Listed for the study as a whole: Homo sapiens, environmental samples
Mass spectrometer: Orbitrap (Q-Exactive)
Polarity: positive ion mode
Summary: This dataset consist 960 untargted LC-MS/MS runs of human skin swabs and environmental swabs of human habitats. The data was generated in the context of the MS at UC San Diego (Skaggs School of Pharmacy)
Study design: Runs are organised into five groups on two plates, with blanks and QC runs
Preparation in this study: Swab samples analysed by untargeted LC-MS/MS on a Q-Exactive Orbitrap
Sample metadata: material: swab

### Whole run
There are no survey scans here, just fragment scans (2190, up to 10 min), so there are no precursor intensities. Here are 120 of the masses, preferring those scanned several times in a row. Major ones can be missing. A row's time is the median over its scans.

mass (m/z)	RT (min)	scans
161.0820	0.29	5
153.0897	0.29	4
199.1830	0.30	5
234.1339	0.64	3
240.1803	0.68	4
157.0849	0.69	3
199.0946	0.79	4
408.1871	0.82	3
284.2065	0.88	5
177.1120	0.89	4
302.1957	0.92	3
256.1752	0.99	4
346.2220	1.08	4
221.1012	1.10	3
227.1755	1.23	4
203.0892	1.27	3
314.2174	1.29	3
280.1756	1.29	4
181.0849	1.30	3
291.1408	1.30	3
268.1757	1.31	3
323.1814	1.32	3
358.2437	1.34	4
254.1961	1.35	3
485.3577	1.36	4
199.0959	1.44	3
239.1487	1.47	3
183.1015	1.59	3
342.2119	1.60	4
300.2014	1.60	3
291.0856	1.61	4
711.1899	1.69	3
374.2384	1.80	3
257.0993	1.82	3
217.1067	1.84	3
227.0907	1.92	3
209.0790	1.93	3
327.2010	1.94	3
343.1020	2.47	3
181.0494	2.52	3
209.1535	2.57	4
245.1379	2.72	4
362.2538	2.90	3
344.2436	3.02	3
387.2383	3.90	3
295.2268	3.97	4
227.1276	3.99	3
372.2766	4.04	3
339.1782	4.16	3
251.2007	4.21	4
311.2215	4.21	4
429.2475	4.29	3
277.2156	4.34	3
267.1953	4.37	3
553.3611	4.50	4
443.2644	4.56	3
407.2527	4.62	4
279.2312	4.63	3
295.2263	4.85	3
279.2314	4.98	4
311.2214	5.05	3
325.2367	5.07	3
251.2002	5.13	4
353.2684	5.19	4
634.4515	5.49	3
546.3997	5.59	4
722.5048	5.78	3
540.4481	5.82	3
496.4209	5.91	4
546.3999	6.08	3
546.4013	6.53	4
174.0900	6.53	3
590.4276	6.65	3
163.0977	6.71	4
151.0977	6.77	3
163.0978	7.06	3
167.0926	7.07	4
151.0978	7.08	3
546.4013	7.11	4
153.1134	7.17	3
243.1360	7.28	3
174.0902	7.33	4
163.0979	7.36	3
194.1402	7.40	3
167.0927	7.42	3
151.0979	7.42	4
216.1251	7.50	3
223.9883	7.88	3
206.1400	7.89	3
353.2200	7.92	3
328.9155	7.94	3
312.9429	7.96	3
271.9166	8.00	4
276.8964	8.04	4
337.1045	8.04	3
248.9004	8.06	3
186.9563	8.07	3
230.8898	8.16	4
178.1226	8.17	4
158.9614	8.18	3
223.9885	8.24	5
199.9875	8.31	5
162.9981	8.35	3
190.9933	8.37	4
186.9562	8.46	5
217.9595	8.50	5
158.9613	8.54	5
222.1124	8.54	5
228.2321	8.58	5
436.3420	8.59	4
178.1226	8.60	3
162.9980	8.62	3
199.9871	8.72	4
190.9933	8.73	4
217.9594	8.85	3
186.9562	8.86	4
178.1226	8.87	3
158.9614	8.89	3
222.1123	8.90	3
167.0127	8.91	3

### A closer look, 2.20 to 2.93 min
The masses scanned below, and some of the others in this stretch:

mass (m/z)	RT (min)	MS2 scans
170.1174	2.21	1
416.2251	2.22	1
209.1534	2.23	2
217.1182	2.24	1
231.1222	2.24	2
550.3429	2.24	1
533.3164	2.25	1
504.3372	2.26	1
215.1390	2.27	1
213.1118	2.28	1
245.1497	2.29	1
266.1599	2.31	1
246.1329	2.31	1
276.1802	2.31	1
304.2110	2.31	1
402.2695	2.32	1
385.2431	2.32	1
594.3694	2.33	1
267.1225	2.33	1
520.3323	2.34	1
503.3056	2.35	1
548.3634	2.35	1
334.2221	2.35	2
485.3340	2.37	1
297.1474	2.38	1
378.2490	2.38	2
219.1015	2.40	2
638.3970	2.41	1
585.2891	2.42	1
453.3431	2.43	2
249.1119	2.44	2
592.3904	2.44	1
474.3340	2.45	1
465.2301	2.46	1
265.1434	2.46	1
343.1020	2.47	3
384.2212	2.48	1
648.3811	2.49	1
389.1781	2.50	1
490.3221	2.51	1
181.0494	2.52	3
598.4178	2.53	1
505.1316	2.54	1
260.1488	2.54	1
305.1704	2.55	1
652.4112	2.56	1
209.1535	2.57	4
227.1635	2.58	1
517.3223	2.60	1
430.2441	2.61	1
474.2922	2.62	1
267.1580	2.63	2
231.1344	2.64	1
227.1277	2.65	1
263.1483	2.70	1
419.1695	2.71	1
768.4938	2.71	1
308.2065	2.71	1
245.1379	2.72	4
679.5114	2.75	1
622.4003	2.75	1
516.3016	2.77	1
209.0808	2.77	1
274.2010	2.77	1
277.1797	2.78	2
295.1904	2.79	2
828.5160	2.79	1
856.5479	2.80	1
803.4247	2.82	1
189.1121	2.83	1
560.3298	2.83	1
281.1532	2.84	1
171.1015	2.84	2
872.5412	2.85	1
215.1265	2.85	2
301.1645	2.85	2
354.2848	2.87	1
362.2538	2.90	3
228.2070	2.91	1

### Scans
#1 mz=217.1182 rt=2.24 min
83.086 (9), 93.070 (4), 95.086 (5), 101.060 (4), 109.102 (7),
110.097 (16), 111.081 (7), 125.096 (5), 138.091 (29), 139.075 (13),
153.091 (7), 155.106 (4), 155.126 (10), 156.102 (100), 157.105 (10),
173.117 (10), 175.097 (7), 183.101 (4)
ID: Likely formula C9H16N2O4 ([M+H]+, ion C9H17N2O4+).
Peak formulas, by exact mass: m/z 83.086 C6H11+ loss of C3H6N2O4; m/z 93.070 C7H9+ loss of C2H8N2O4; m/z 95.086 C7H11+ loss of C2H6N2O4; m/z 101.060 C5H9O2+ loss of C4H8N2O2; m/z 109.102 C8H13+ loss of CH4N2O4; m/z 110.097 C7H12N+ loss of C2H5NO4; m/z 111.081 C7H11O+ loss of C2H6N2O3; m/z 125.096 C8H13O+ loss of CH4N2O3; m/z 138.091 C8H12NO+ loss of CH5NO3; m/z 139.075 C8H11O2+ loss of CH6N2O2; m/z 156.102 C8H14NO2+ loss of CH3NO2; m/z 175.097 C8H15O4+ loss of CH2N2
Chance of each structure for C9H16N2O4 [M+H]+: NC(=O)NC(=O)CCCCCCC(=O)O (in silico), p=0.19; something else, p=0.81

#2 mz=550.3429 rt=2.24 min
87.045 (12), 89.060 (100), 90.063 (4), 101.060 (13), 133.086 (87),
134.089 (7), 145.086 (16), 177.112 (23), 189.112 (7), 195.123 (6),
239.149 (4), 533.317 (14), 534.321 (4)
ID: Tentatively OCCOCCOCCOCC(COCCOCCO)(COCCOCCO)COCCOCCO or a related isomer (C23H48O13, [M+NH4]+).
Peak formulas, by exact mass: m/z 87.045 C4H7O2+; m/z 89.060 C4H9O2+; m/z 101.060 C5H9O2+; m/z 145.086 C7H13O3+; m/z 177.112 C8H17O4+; m/z 189.112 C9H17O4+; m/z 195.123 C8H19O5+; m/z 533.317 C23H49O13+ loss of NH3

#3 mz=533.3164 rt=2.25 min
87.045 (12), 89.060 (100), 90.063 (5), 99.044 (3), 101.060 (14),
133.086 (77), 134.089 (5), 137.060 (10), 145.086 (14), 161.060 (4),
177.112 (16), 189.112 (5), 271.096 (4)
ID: Appears at about the same time as scan 2, and the two masses fit one molecule, C23H48O13, as [M+NH4]+ there and [M+H]+ here. That would make the ion C23H49O13+.
Peak formulas, by exact mass: m/z 87.045 C4H7O2+; m/z 89.060 C4H9O2+; m/z 101.060 C5H9O2+; m/z 137.060 C8H9O2+; m/z 145.086 C7H13O3+; m/z 177.112 C8H17O4+; m/z 189.112 C9H17O4+; m/z 271.096 C16H15O4+

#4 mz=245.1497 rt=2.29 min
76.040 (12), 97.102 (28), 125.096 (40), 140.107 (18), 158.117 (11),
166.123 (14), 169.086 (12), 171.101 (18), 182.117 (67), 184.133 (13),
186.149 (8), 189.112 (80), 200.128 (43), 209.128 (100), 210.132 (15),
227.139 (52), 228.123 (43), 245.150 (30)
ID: The ion is C11H21N2O4+.
Peak formulas, by exact mass: m/z 76.040 C2H6NO2+ loss of C9H15NO2; m/z 97.102 C7H13+ loss of C4H8N2O4; m/z 125.096 C8H13O+ loss of C3H8N2O3; m/z 140.107 C8H14NO+ loss of C3H7NO3; m/z 158.117 C8H16NO2+ loss of C3H5NO2; m/z 166.123 C10H16NO+ loss of CH5NO3; m/z 169.086 C9H13O3+ loss of C2H8N2O; m/z 171.101 C9H15O3+ loss of C2H6N2O; m/z 182.117 C10H16NO2+ loss of CH5NO2; m/z 184.133 C10H18NO2+ loss of CH3NO2; m/z 186.149 C10H20NO2+ loss of CHNO2; m/z 189.112 C9H17O4+ loss of C2H4N2; m/z 200.128 C10H18NO3+ loss of CH3NO; m/z 209.128 C11H17N2O2+ loss of 2 H2O; m/z 227.139 C11H19N2O3+ loss of H2O; m/z 228.123 C11H18NO4+ loss of NH3; m/z 245.150 C11H21N2O4+ (precursor)

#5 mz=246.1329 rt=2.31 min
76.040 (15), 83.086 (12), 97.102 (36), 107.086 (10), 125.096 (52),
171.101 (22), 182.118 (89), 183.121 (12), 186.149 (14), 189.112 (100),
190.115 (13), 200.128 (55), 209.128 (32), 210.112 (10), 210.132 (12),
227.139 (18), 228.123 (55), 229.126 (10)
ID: Level 3: related to the [M+H]+ ion of Suberyl glycine, O=C(O)CCCCCCC(O)=NCC(=O)O, with +CH2 (+14.0157 Da). 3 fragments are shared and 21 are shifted. That gives C11H19NO5 ([M+H]+). Reads as one more CH2 (methylated form or homolog). The formula is firmer than the structure.
Peak formulas, by exact mass: m/z 76.040 C2H6NO2+ loss of C9H14O3; m/z 83.086 C6H11+ loss of C5H9NO5; m/z 97.102 C7H13+ loss of C4H7NO5; m/z 107.086 C8H11+ loss of C3H9NO5; m/z 125.096 C8H13O+ loss of C3H7NO4; m/z 171.101 C9H15O3+ loss of C2H5NO2; m/z 182.118 C10H16NO2+ loss of CH2O2 + H2O; m/z 189.112 C9H17O4+ loss of C2H3NO; m/z 200.128 C10H18NO3+ loss of CH2O2; m/z 210.112 C11H16NO3+ loss of 2 H2O; m/z 228.123 C11H18NO4+ loss of H2O

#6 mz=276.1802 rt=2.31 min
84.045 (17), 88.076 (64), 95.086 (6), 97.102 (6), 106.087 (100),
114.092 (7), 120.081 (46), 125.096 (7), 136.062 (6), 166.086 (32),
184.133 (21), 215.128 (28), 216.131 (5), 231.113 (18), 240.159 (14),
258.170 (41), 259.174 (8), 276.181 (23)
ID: Likely formula C13H25NO5 ([M+H]+, ion C13H26NO5+).
Peak formulas, by exact mass: m/z 84.045 C4H6NO+ loss of C9H20O4; m/z 88.076 C4H10NO+ loss of C9H16O4; m/z 95.086 C7H11+ loss of C6H15NO5; m/z 97.102 C7H13+ loss of C6H13NO5; m/z 106.087 C4H12NO2+ loss of C9H14O3; m/z 114.092 C6H12NO+ loss of C7H14O4; m/z 120.081 C8H10N+; m/z 125.096 C8H13O+ loss of C5H13NO4; m/z 184.133 C10H18NO2+ loss of C3H8O3; m/z 215.128 C11H19O4+ loss of C2H7NO; m/z 240.159 C13H22NO3+ loss of 2 H2O; m/z 258.170 C13H24NO4+ loss of H2O; m/z 276.181 C13H26NO5+ (precursor)
Chance of each structure for C13H25NO5 [M+H]+: O=C(O)CCCCCCCC(=O)N(CCO)CCO (in silico), p=0.06; O=C(O)CCCCCCCC(=O)OCCNCCO (in silico), p=0.05; something else, p=0.89

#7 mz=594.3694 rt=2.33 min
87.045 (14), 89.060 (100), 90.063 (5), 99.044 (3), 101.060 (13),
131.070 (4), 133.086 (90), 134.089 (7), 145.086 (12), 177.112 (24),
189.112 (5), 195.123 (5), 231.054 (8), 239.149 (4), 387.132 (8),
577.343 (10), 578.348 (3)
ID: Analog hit: dodecaethylene glycol | OCCOCCOCCOCCOCCOCCOCCOCCOCCOCCOCCOCCO | [M+NH4]+ | delta +30.0106 | +CH2O. 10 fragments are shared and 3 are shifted. That gives C25H52O14 ([M+NH4]+). Treat the relationship as a lead only.
Peak formulas, by exact mass: m/z 87.045 C4H7O2+; m/z 89.060 C4H9O2+; m/z 131.070 C6H11O3+; m/z 177.112 C8H17O4+; m/z 577.343 C25H53O14+ loss of NH3

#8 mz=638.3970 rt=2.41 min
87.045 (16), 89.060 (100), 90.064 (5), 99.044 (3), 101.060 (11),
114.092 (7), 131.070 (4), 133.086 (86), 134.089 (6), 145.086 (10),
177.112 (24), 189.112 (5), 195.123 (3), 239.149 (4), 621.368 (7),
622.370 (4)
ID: The ion is C27H60NO15+. Class: Glycerolipids.
Peak formulas, by exact mass: m/z 87.045 C4H7O2+; m/z 89.060 C4H9O2+; m/z 101.060 C5H9O2+; m/z 131.070 C6H11O3+; m/z 145.086 C7H13O3+; m/z 177.112 C8H17O4+; m/z 189.112 C9H17O4+; m/z 239.149 C10H23O6+; m/z 621.368 C27H57O15+ loss of NH3

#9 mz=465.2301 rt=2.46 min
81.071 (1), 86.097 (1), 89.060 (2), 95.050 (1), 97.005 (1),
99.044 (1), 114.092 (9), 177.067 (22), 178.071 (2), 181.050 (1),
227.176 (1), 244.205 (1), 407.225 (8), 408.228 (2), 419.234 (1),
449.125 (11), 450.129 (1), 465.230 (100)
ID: Likely formula C19H38O11 ([M+Na]+, ion C19H38NaO11+). Class: Carboxylic acids and derivatives. Another ion of the same compound would help confirm this.
Peak formulas, by exact mass: m/z 81.071 C6H9+; m/z 89.060 C4H9O2+; m/z 99.044 C5H7O2+; m/z 181.050 C9H9O4+; m/z 407.225 C17H36NaO9+ loss of C2H2O2; m/z 465.230 C19H38NaO11+ (precursor)

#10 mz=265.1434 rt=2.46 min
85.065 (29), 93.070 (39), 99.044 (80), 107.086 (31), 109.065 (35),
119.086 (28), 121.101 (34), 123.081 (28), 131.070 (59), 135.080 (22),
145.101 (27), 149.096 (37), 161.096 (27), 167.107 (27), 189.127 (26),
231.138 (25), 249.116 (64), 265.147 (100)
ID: Losses from the precursor: C6H10O4 to 119.086. Low-mass fragments fit 145.101 C11H13+, 131.070 C6H11O3+, 123.081 C8H11O+, 121.101 C9H13+, 119.086 C9H11+, 109.065 C7H9O+, 107.086 C8H11+, 99.044 C5H7O2+, 93.070 C7H9+, 85.065 C5H9O+.

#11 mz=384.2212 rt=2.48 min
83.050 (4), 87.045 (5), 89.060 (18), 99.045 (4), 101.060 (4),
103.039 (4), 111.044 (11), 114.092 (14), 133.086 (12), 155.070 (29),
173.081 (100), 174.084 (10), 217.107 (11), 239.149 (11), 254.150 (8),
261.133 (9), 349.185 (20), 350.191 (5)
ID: Likely formula C16H30O9 ([M+NH4]+, ion C16H34NO9+).
Peak formulas, by exact mass: m/z 83.050 C5H7O+; m/z 87.045 C4H7O2+; m/z 89.060 C4H9O2+; m/z 101.060 C5H9O2+; m/z 111.044 C6H7O2+; m/z 155.070 C8H11O3+; m/z 173.081 C8H13O4+; m/z 239.149 C10H23O6+ loss of C6H11NO3; m/z 349.185 C16H29O8+ loss of H2O + NH3
Chance of each structure for C16H30O9 [M+NH4]+: O=C(O)CCCCC(=O)OCCOCCOCCOCCOCCO, p=0.52; something else, p=0.48

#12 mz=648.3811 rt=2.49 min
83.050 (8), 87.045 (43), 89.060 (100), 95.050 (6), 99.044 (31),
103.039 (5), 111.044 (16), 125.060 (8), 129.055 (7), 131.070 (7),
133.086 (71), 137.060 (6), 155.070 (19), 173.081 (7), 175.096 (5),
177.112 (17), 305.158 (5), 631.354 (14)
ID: Likely formula C28H54O15 ([M+NH4]+, ion C28H58NO15+).
Peak formulas, by exact mass: m/z 83.050 C5H7O+; m/z 87.045 C4H7O2+; m/z 89.060 C4H9O2+; m/z 95.050 C6H7O+; m/z 99.044 C5H7O2+; m/z 103.039 C4H7O3+; m/z 111.044 C6H7O2+; m/z 125.060 C7H9O2+; m/z 129.055 C6H9O3+; m/z 131.070 C6H11O3+; m/z 137.060 C8H9O2+; m/z 155.070 C8H11O3+; m/z 173.081 C8H13O4+; m/z 175.096 C8H15O4+; m/z 177.112 C8H17O4+; m/z 631.354 C28H55O15+ loss of NH3
Chance of each structure for C28H54O15 [M+NH4]+: OCCOCCOCCOCCOCCOCCOC1COC2C(OCCOCCOCCOCCOCCO)COC12 (in silico), p=0.14; something else, p=0.86

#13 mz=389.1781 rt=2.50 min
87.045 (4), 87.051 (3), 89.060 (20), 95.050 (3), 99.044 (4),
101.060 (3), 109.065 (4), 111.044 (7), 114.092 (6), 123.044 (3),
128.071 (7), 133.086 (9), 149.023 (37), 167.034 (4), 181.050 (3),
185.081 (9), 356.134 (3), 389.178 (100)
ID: Comes out with scan 11, and together they fit one molecule, C16H30O9, as [M+NH4]+ there and [M+Na]+ here. So this ion is probably C16H30NaO9+.
Peak formulas, by exact mass: m/z 89.060 C4H9O2+; m/z 95.050 C6H7O+; m/z 99.044 C5H7O2+; m/z 101.060 C5H9O2+; m/z 109.065 C7H9O+; m/z 111.044 C6H7O2+; m/z 123.044 C7H7O2+; m/z 149.023 C8H5O3+; m/z 167.034 C8H7O4+; m/z 181.050 C9H9O4+; m/z 185.081 C9H13O4+; m/z 389.178 C16H30NaO9+ (precursor)

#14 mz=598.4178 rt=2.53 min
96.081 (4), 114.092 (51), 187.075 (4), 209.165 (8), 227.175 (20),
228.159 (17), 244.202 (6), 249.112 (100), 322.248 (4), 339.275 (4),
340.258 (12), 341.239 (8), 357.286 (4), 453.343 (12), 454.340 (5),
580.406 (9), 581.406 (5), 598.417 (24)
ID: Low-mass fragments fit 114.092 C6H12NO+.

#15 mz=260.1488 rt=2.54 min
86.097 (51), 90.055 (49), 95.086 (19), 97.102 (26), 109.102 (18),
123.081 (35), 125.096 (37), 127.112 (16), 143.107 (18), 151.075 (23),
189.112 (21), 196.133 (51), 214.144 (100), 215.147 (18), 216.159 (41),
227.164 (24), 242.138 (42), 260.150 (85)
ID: Likely formula C12H21NO5 ([M+H]+, ion C12H22NO5+). Class: Carboxylic acids and derivatives.
Peak formulas, by exact mass: m/z 86.097 C5H12N+ loss of C7H10O5; m/z 90.055 C3H8NO2+ loss of C9H14O3; m/z 95.086 C7H11+ loss of C5H11NO5; m/z 97.102 C7H13+ loss of C5H9NO5; m/z 109.102 C8H13+ loss of C4H9NO5; m/z 123.081 C8H11O+ loss of C4H11NO4; m/z 125.096 C8H13O+ loss of C4H9NO4; m/z 127.112 C8H15O+ loss of C4H7NO4; m/z 143.107 C8H15O2+ loss of C4H7NO3; m/z 151.075 C9H11O2+; m/z 189.112 C9H17O4+ loss of C3H5NO; m/z 196.133 C11H18NO2+ loss of CH2O2 + H2O; m/z 214.144 C11H20NO3+ loss of CH2O2; m/z 216.159 C11H22NO3+ loss of CO2; m/z 242.138 C12H20NO4+ loss of H2O; m/z 260.150 C12H22NO5+ (precursor)
Chance of each structure for C12H21NO5 [M+H]+: CC(NC(=O)CCCCCCCC(=O)O)C(=O)O (in silico), p=0.12; something else, p=0.88

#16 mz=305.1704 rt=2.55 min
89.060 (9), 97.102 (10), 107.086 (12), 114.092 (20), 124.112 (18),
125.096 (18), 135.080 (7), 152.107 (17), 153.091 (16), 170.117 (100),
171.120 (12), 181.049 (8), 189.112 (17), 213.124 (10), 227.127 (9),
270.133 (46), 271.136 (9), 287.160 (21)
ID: Likely formula C13H24N2O6 ([M+H]+, ion C13H25N2O6+).
Peak formulas, by exact mass: m/z 89.060 C4H9O2+; m/z 97.102 C7H13+; m/z 107.086 C8H11+ loss of C5H14N2O6; m/z 114.092 C6H12NO+ loss of C7H13NO5; m/z 124.112 C8H14N+ loss of C5H11NO6; m/z 125.096 C8H13O+ loss of C5H12N2O5; m/z 135.080 C9H11O+; m/z 152.107 C9H14NO+ loss of C4H11NO5; m/z 153.091 C9H13O2+ loss of C4H12N2O4; m/z 170.117 C9H16NO2+ loss of C4H9NO4; m/z 189.112 C9H17O4+ loss of C4H8N2O2; m/z 213.124 C10H17N2O3+ loss of C3H8O3; m/z 227.127 C12H19O4+ loss of CH6N2O2; m/z 270.133 C13H20NO5+ loss of H2O + NH3; m/z 287.160 C13H23N2O5+ loss of H2O

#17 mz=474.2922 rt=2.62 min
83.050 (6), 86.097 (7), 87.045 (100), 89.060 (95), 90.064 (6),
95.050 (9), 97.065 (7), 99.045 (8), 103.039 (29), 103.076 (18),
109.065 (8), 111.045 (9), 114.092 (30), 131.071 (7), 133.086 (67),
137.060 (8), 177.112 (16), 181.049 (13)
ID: Ion formula probably C20H44NO11+. A better scan would help confirm this.
Peak formulas, by exact mass: m/z 83.050 C5H7O+; m/z 87.045 C4H7O2+; m/z 89.060 C4H9O2+; m/z 95.050 C6H7O+; m/z 97.065 C6H9O+; m/z 99.045 C5H7O2+; m/z 103.039 C4H7O3+; m/z 103.076 C5H11O2+; m/z 109.065 C7H9O+; m/z 111.045 C6H7O2+; m/z 131.071 C6H11O3+; m/z 137.060 C8H9O2+; m/z 177.112 C8H17O4+; m/z 181.049 C9H9O4+

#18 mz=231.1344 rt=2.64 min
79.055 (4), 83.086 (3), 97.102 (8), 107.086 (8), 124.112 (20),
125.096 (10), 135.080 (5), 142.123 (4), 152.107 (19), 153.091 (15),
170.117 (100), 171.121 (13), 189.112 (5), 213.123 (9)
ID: Likely formula C10H18N2O4 ([M+H]+, ion C10H19N2O4+). Class: Fatty Acyls.
Peak formulas, by exact mass: m/z 97.102 C7H13+ loss of C3H6N2O4; m/z 107.086 C8H11+ loss of C2H8N2O4; m/z 124.112 C8H14N+ loss of C2H5NO4; m/z 125.096 C8H13O+ loss of C2H6N2O3; m/z 135.080 C9H11O+; m/z 142.123 C8H16NO+ loss of C2H3NO3; m/z 152.107 C9H14NO+ loss of CH5NO3; m/z 153.091 C9H13O2+ loss of CH6N2O2; m/z 170.117 C9H16NO2+ loss of CH3NO2; m/z 189.112 C9H17O4+ loss of CH2N2; m/z 213.123 C10H17N2O3+ loss of H2O
Chance of each structure for C10H18N2O4 [M+H]+: NC(=O)NC(=O)CCCCCCCC(=O)O (in silico), p=0.22; something else, p=0.78

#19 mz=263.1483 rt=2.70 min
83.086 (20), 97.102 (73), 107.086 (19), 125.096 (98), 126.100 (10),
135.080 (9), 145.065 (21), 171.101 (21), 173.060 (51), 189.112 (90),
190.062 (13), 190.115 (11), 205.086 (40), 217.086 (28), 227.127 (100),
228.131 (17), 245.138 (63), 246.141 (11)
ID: Likely the lipid MG 9:1;O2 (C12H22O6, [M+H]+).
Peak formulas, by exact mass: m/z 83.086 C6H11+ loss of C6H12O6; m/z 97.102 C7H13+ loss of C5H10O6; m/z 107.086 C8H11+; m/z 125.096 C8H13O+ loss of C4H10O5; m/z 135.080 C9H11O+; m/z 145.065 C10H9O+; m/z 171.101 C9H15O3+ loss of C3H8O3; m/z 189.112 C9H17O4+ loss of C3H6O2; m/z 227.127 C12H19O4+ loss of 2 H2O; m/z 245.138 C12H21O5+ loss of H2O

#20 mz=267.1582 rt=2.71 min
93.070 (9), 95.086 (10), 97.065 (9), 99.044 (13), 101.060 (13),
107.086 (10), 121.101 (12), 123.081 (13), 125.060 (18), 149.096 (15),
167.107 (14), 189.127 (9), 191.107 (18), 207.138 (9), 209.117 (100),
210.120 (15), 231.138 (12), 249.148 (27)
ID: The ion is C15H23O4+.
Peak formulas, by exact mass: m/z 93.070 C7H9+ loss of C8H14O4; m/z 95.086 C7H11+ loss of C8H12O4; m/z 97.065 C6H9O+ loss of C9H14O3; m/z 99.044 C5H7O2+ loss of C10H16O2; m/z 101.060 C5H9O2+ loss of C10H14O2; m/z 107.086 C8H11+ loss of C7H12O4; m/z 121.101 C9H13+ loss of C6H10O4; m/z 123.081 C8H11O+ loss of C7H12O3; m/z 125.060 C7H9O2+ loss of C8H14O2; m/z 149.096 C10H13O+ loss of C5H10O3; m/z 167.107 C10H15O2+ loss of C5H8O2; m/z 189.127 C13H17O+ loss of C2H6O3; m/z 191.107 C12H15O2+ loss of C3H8O2; m/z 207.138 C13H19O2+ loss of C2H4O2; m/z 209.117 C12H17O3+ loss of C3H6O; m/z 231.138 C15H19O2+ loss of 2 H2O; m/z 249.148 C15H21O3+ loss of H2O

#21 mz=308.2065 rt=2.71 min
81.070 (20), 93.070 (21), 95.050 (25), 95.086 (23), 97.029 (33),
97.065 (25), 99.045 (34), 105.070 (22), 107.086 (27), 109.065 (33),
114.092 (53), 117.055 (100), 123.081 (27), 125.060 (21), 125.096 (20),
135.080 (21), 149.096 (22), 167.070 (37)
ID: Ion formula probably C14H30NO6+.
Peak formulas, by exact mass: m/z 81.070 C6H9+; m/z 93.070 C7H9+; m/z 95.050 C6H7O+; m/z 95.086 C7H11+; m/z 97.029 C5H5O2+; m/z 97.065 C6H9O+; m/z 99.045 C5H7O2+; m/z 105.070 C8H9+; m/z 107.086 C8H11+; m/z 109.065 C7H9O+; m/z 114.092 C6H12NO+ loss of C8H18O5; m/z 117.055 C5H9O3+ loss of C9H21NO3; m/z 123.081 C8H11O+; m/z 125.060 C7H9O2+; m/z 125.096 C8H13O+; m/z 135.080 C9H11O+; m/z 149.096 C10H13O+; m/z 167.070 C9H11O3+

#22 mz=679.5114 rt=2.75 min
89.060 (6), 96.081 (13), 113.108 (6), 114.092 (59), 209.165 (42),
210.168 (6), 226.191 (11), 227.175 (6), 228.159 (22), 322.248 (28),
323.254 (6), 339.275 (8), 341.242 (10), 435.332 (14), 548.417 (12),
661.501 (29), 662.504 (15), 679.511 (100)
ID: The ion is C36H67N6O6+.
Peak formulas, by exact mass: m/z 96.081 C6H10N+; m/z 113.108 C6H13N2+; m/z 114.092 C6H12NO+; m/z 209.165 C12H21N2O+; m/z 226.191 C12H24N3O+; m/z 227.175 C12H23N2O2+; m/z 228.159 C12H22NO3+; m/z 339.275 C18H35N4O2+; m/z 341.242 C16H31N5O3+•; m/z 435.332 C24H43N4O3+; m/z 548.417 C30H54N5O4+ loss of C6H13NO2; m/z 661.501 C36H65N6O5+ loss of H2O; m/z 679.511 C36H67N6O6+ (precursor)

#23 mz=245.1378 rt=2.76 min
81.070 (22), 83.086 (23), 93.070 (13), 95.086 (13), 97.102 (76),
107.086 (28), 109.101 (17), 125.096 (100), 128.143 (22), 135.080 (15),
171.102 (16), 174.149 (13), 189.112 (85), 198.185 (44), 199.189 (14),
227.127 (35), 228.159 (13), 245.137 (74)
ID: Appears at about the same time as scan 19, and together they fit one molecule, C12H22O6, as [M+H]+ there and [M+H-H2O]+ here. The ion is then C12H21O5+.
Peak formulas, by exact mass: m/z 81.070 C6H9+ loss of C6H12O5; m/z 83.086 C6H11+ loss of C6H10O5; m/z 93.070 C7H9+ loss of C5H12O5; m/z 95.086 C7H11+ loss of C5H10O5; m/z 97.102 C7H13+ loss of C5H8O5; m/z 107.086 C8H11+ loss of C4H10O5; m/z 109.101 C8H13+ loss of C4H8O5; m/z 125.096 C8H13O+ loss of C4H8O4; m/z 135.080 C9H11O+; m/z 171.102 C9H15O3+ loss of C3H6O2; m/z 189.112 C9H17O4+ loss of C3H4O; m/z 245.137 C12H21O5+ (precursor)

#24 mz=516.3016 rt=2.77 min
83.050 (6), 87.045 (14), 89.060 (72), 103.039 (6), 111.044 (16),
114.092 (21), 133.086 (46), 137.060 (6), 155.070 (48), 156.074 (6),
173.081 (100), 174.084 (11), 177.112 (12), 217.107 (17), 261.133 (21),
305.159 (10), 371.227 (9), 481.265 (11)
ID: The ion is C22H46NO12+.
Peak formulas, by exact mass: m/z 83.050 C5H7O+; m/z 87.045 C4H7O2+; m/z 89.060 C4H9O2+; m/z 103.039 C4H7O3+; m/z 111.044 C6H7O2+; m/z 137.060 C8H9O2+; m/z 155.070 C8H11O3+; m/z 173.081 C8H13O4+; m/z 177.112 C8H17O4+; m/z 217.107 C10H17O5+; m/z 261.133 C12H21O6+; m/z 371.227 C16H35O9+ loss of C6H11NO3; m/z 481.265 C22H41O11+ loss of H2O + NH3

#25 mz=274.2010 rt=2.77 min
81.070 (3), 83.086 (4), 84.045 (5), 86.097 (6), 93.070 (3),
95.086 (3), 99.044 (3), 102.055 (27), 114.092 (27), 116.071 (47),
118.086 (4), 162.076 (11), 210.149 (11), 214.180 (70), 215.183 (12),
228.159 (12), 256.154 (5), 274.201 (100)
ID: Likely formula C14H27NO4 ([M+H]+, ion C14H28NO4+).
Peak formulas, by exact mass: m/z 83.086 C6H11+ loss of C8H17NO4; m/z 84.045 C4H6NO+ loss of C10H22O3; m/z 86.097 C5H12N+ loss of C9H16O4; m/z 95.086 C7H11+ loss of C7H17NO4; m/z 99.044 C5H7O2+ loss of C9H21NO2; m/z 102.055 C4H8NO2+ loss of C10H20O2; m/z 114.092 C6H12NO+ loss of C8H16O3; m/z 116.071 C5H10NO2+ loss of C9H18O2; m/z 118.086 C5H12NO2+ loss of C9H16O2; m/z 162.076 C6H12NO4+ loss of C8H16; m/z 210.149 C12H20NO2+; m/z 214.180 C12H24NO2+ loss of C2H4O2; m/z 228.159 C12H22NO3+ loss of C2H6O; m/z 274.201 C14H28NO4+ (precursor)
Chance of each structure for C14H27NO4 [M+H]+: 3-[2-carboxyethyl(octyl)amino]propanoic acid, CCCCCCCCN(CCC(=O)O)CCC(=O)O, p=0.36; 3-[2-carboxyethyl(2-ethylhexyl)amino]propanoic acid, CCCCC(CC)CN(CCC(=O)O)CCC(=O)O, p=0.18; something else, p=0.46

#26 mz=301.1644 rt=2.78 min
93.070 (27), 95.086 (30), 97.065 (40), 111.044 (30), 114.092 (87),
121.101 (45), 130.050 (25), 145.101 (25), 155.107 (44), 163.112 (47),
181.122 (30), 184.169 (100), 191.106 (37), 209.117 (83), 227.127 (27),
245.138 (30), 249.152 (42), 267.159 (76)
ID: Ion formula probably C15H25O6+. Another ion of the same compound would help confirm this.
Peak formulas, by exact mass: m/z 93.070 C7H9+; m/z 95.086 C7H11+; m/z 97.065 C6H9O+; m/z 111.044 C6H7O2+ loss of C9H18O4; m/z 121.101 C9H13+ loss of C6H12O6; m/z 145.101 C11H13+; m/z 155.107 C9H15O2+ loss of C6H10O4; m/z 163.112 C11H15O+ loss of C4H10O5; m/z 181.122 C11H17O2+ loss of C4H8O4; m/z 191.106 C12H15O2+; m/z 209.117 C12H17O3+ loss of C3H8O3; m/z 227.127 C12H19O4+ loss of C3H6O2; m/z 245.138 C12H21O5+ loss of C3H4O

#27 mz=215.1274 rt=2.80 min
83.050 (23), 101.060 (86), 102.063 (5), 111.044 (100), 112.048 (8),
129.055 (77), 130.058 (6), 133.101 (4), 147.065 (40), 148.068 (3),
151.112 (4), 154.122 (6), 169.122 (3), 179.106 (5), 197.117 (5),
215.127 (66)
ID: Level 3: related to the [M+H]+ ion of adipic acid, O=C(O)CCCCC(=O)O, with +C5H8 (+68.0626 Da). 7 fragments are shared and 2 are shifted. Likely C11H18O4, observed as [M+H]+. The formula is firmer than the structure.
Peak formulas, by exact mass: m/z 83.050 C5H7O+ loss of C6H12O3; m/z 101.060 C5H9O2+ loss of C6H10O2; m/z 111.044 C6H7O2+ loss of C5H12O2; m/z 129.055 C6H9O3+ loss of C5H10O; m/z 147.065 C6H11O4+ loss of C5H8; m/z 151.112 C10H15O+ loss of CH2O2 + H2O; m/z 169.122 C10H17O2+ loss of CH2O2; m/z 179.106 C11H15O2+ loss of 2 H2O; m/z 197.117 C11H17O3+ loss of H2O; m/z 215.127 C11H19O4+ (precursor)

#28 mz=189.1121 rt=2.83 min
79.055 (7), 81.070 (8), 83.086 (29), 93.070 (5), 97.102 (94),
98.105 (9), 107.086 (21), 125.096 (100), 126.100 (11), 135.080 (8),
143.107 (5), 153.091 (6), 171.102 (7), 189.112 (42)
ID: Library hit: Azelaic acid; C9H16O4; [M+H]+; O=C(O)CCCCCCCC(=O)O. In shorthand, FA 9:1;O2. Belongs to Fatty Acyls.
Peak formulas, by exact mass: m/z 79.055 C6H7+; m/z 81.070 C6H9+ loss of C3H8O4; m/z 83.086 C6H11+ loss of C3H6O4; m/z 93.070 C7H9+; m/z 97.102 C7H13+ loss of C2H4O4; m/z 107.086 C8H11+; m/z 125.096 C8H13O+ loss of CH2O2 + H2O; m/z 135.080 C9H11O+ loss of 3 H2O; m/z 143.107 C8H15O2+ loss of CH2O2; m/z 153.091 C9H13O2+ loss of 2 H2O; m/z 171.102 C9H15O3+ loss of H2O; m/z 189.112 C9H17O4+ (precursor)

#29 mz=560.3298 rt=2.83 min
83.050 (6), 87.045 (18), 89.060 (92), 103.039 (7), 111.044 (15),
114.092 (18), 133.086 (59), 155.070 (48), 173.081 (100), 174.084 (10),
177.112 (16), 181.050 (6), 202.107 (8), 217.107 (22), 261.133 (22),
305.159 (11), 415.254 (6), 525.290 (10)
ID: Tentatively O=C(O)CCCCC(=O)OCCOCCOCCOCCOCCOCCOCCOCCOCCO or a related isomer (C24H46O13, [M+NH4]+).
Peak formulas, by exact mass: m/z 83.050 C5H7O+; m/z 87.045 C4H7O2+; m/z 89.060 C4H9O2+; m/z 103.039 C4H7O3+; m/z 111.044 C6H7O2+; m/z 155.070 C8H11O3+; m/z 173.081 C8H13O4+; m/z 177.112 C8H17O4+; m/z 181.050 C9H9O4+; m/z 202.107 C9H16NO4+; m/z 217.107 C10H17O5+; m/z 261.133 C12H21O6+; m/z 305.159 C14H25O7+; m/z 415.254 C18H39O10+ loss of C6H11NO3; m/z 525.290 C24H45O12+ loss of H2O + NH3
Chance of each structure for C24H46O13 [M+NH4]+: O=C(O)CCCCC(=O)OCCOCCOCCOCCOCCOCCOCCOCCOCCO, p=0.41; something else, p=0.59

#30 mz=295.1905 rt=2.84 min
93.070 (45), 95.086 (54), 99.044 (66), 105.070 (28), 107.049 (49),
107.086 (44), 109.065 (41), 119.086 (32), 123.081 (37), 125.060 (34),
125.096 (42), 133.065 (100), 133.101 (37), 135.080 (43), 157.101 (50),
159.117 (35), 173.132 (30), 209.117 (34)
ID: Likely formula C17H26O4 ([M+H]+, ion C17H27O4+).
Peak formulas, by exact mass: m/z 93.070 C7H9+; m/z 95.086 C7H11+; m/z 99.044 C5H7O2+ loss of C12H20O2; m/z 105.070 C8H9+ loss of C9H18O4; m/z 107.049 C7H7O+ loss of C10H20O3; m/z 107.086 C8H11+ loss of C9H16O4; m/z 109.065 C7H9O+ loss of C10H18O3; m/z 119.086 C9H11+ loss of C8H16O4; m/z 123.081 C8H11O+ loss of C9H16O3; m/z 125.060 C7H9O2+ loss of C10H18O2; m/z 125.096 C8H13O+ loss of C9H14O3; m/z 133.065 C9H9O+ loss of C8H18O3; m/z 135.080 C9H11O+ loss of C8H16O3; m/z 157.101 C12H13+; m/z 159.117 C12H15+ loss of C5H12O4; m/z 173.132 C13H17+ loss of C4H10O4; m/z 209.117 C12H17O3+ loss of C5H10O

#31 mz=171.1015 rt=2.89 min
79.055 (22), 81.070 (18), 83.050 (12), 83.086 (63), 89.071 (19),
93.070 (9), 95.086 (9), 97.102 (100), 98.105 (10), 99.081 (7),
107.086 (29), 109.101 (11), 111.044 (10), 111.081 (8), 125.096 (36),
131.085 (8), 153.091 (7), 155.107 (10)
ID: Appears at about the same time as scan 28, and together they fit one molecule, C9H16O4, as [M+H]+ there and [M+H-H2O]+ here. So this ion is probably C9H15O3+.
Peak formulas, by exact mass: m/z 79.055 C6H7+ loss of C3H8O3; m/z 81.070 C6H9+ loss of C3H6O3; m/z 83.050 C5H7O+ loss of C4H8O2; m/z 83.086 C6H11+ loss of C3H4O3; m/z 93.070 C7H9+ loss of C2H6O3; m/z 95.086 C7H11+ loss of C2H4O3; m/z 97.102 C7H13+ loss of C2H2O3; m/z 99.081 C6H11O+ loss of C3H4O2; m/z 107.086 C8H11+ loss of CH2O2 + H2O; m/z 109.101 C8H13+ loss of CH2O3; m/z 111.044 C6H7O2+ loss of C3H8O; m/z 111.081 C7H11O+ loss of C2H4O2; m/z 125.096 C8H13O+ loss of CH2O2; m/z 153.091 C9H13O2+ loss of H2O

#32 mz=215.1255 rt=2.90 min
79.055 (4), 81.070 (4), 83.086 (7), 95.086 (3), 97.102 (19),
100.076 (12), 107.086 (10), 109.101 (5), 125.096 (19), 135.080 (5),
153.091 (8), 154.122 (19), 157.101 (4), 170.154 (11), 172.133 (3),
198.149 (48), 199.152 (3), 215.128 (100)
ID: No confident match or formula.

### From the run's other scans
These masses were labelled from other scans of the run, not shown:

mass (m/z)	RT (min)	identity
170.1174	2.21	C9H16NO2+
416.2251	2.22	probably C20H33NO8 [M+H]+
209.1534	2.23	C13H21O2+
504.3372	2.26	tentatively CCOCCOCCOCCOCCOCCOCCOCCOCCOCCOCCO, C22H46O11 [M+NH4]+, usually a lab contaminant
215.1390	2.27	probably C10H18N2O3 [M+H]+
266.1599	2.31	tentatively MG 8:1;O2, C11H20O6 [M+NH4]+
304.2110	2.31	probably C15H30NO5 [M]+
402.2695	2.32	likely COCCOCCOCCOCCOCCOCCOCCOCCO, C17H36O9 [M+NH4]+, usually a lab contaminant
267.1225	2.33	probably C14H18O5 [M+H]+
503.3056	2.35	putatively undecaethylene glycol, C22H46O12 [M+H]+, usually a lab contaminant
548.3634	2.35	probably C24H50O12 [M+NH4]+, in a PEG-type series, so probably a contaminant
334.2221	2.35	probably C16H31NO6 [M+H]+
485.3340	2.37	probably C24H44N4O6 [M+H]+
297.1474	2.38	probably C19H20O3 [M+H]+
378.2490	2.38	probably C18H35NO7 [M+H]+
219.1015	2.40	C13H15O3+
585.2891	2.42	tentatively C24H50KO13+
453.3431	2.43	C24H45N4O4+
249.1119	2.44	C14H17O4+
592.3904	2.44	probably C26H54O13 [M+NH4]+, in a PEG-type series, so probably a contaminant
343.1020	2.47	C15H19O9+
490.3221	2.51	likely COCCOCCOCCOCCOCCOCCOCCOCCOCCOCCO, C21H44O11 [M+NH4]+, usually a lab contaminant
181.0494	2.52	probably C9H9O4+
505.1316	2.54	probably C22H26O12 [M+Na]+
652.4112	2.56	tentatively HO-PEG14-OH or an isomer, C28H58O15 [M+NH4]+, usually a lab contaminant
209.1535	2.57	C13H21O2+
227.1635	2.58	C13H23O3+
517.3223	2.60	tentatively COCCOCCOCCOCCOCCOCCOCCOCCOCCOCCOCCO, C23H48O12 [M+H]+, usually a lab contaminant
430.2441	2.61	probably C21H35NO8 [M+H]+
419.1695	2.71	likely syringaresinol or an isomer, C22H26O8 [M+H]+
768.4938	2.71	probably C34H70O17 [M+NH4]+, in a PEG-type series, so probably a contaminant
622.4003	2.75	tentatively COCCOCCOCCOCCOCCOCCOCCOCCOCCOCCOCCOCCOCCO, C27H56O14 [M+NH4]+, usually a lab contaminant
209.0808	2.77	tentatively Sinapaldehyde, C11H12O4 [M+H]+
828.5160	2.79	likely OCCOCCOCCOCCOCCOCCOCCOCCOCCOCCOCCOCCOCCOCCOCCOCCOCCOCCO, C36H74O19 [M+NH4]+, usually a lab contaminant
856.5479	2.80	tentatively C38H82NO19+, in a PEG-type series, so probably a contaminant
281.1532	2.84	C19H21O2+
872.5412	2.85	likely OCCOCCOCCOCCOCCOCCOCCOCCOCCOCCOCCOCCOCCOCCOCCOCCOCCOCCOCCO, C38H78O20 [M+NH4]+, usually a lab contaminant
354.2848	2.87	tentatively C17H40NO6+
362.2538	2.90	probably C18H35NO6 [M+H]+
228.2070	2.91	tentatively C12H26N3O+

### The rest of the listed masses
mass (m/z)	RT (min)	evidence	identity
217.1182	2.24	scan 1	probably C9H16N2O4 [M+H]+
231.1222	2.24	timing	probably [M+H-H2O]+ of the molecule that gives 266.1599 (tentatively MG 8:1;O2)
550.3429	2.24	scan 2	tentatively OCCOCCOCCOCC(COCCOCCO)(COCCOCCO)COCCOCCO or an isomer, C23H48O13 [M+NH4]+, usually a lab contaminant
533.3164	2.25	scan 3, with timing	probably [M+H]+ of the molecule that gives 550.3429 (tentatively OCCOCCOCCOCC(COCCOCCO)(COCCOCCO)COCCOCCO or an isomer), usually a lab contaminant
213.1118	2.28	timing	probably [M+H-2H2O]+ of the molecule that gives 266.1599 (tentatively MG 8:1;O2)
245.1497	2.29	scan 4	C11H21N2O4+
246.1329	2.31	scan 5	probably C11H19NO5 [M+H]+
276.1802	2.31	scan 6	probably C13H25NO5 [M+H]+
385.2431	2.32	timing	probably [M+H]+ of the molecule that gives 402.2695 (likely COCCOCCOCCOCCOCCOCCOCCOCCO), usually a lab contaminant
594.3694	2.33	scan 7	probably C25H52O14 [M+NH4]+, in a PEG-type series, so probably a contaminant
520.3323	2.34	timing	probably [M+NH4]+ of the molecule that gives 503.3056 (putatively undecaethylene glycol), usually a lab contaminant
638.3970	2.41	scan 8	C27H60NO15+, in a PEG-type series, so probably a contaminant
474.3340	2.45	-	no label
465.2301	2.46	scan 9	probably C19H38O11 [M+Na]+
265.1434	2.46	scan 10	no label
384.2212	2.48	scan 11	probably C16H30O9 [M+NH4]+
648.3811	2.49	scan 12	probably C28H54O15 [M+NH4]+
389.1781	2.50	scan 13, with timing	probably [M+Na]+ of the molecule that gives 384.2212 (C16H30O9)
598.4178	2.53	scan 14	no label
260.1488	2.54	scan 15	probably C12H21NO5 [M+H]+
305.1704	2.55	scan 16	probably C13H24N2O6 [M+H]+
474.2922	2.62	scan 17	tentatively C20H44NO11+, in a PEG-type series, so probably a contaminant
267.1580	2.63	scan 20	C15H23O4+
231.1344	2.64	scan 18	probably C10H18N2O4 [M+H]+
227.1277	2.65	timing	probably [M+H-2H2O]+ of the molecule that gives 263.1483 (likely MG 9:1;O2)
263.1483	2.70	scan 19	likely MG 9:1;O2, C12H22O6 [M+H]+
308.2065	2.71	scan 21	tentatively C14H30NO6+
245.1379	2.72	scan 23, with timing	probably [M+H-H2O]+ of the molecule that gives 263.1483 (likely MG 9:1;O2)
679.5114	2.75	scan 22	C36H67N6O6+
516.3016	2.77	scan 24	C22H46NO12+
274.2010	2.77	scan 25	probably C14H27NO4 [M+H]+
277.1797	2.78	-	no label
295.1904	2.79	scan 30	probably C17H26O4 [M+H]+
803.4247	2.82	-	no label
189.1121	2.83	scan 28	putatively Azelaic acid, C9H16O4 [M+H]+
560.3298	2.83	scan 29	tentatively O=C(O)CCCCC(=O)OCCOCCOCCOCCOCCOCCOCCOCCOCCO or an isomer, C24H46O13 [M+NH4]+, usually a lab contaminant
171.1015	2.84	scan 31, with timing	probably [M+H-H2O]+ of the molecule that gives 189.1121 (putatively Azelaic acid)
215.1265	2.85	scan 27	probably C11H18O4 [M+H]+
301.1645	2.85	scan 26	tentatively C15H25O6+

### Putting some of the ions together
- At 2.24 min, 2 masses probably come from one molecule, tentatively OCCOCCOCCOCC(COCCOCCO)(COCCOCCO)COCCOCCO or an isomer (C23H48O13), usually a lab contaminant: 550.3429 [M+NH4]+ and 533.3164 [M+H]+.
- At 2.31 min, 3 masses probably come from one molecule, tentatively MG 8:1;O2 (C11H20O6): 266.1599 [M+NH4]+, 231.1222 [M+H-H2O]+ and 213.1118 [M+H-2H2O]+.
- At 2.32 min, 2 masses probably come from one molecule, likely COCCOCCOCCOCCOCCOCCOCCOCCO (C17H36O9), usually a lab contaminant: 402.2695 [M+NH4]+ and 385.2431 [M+H]+.
- At 2.35 min, 2 masses probably come from one molecule, putatively undecaethylene glycol (C22H46O12), usually a lab contaminant: 503.3056 [M+H]+ and 520.3323 [M+NH4]+.
- At 2.48 min, 2 masses probably come from one molecule, C16H30O9: 384.2212 [M+NH4]+ and 389.1781 [M+Na]+.
- At 2.70 min, 3 masses probably come from one molecule, likely MG 9:1;O2 (C12H22O6): 263.1483 [M+H]+, 245.1379 [M+H-H2O]+ and 227.1277 [M+H-2H2O]+.
- At 2.83 min, 2 masses probably come from one molecule, putatively Azelaic acid (C9H16O4): 189.1121 [M+H]+ and 171.1015 [M+H-H2O]+.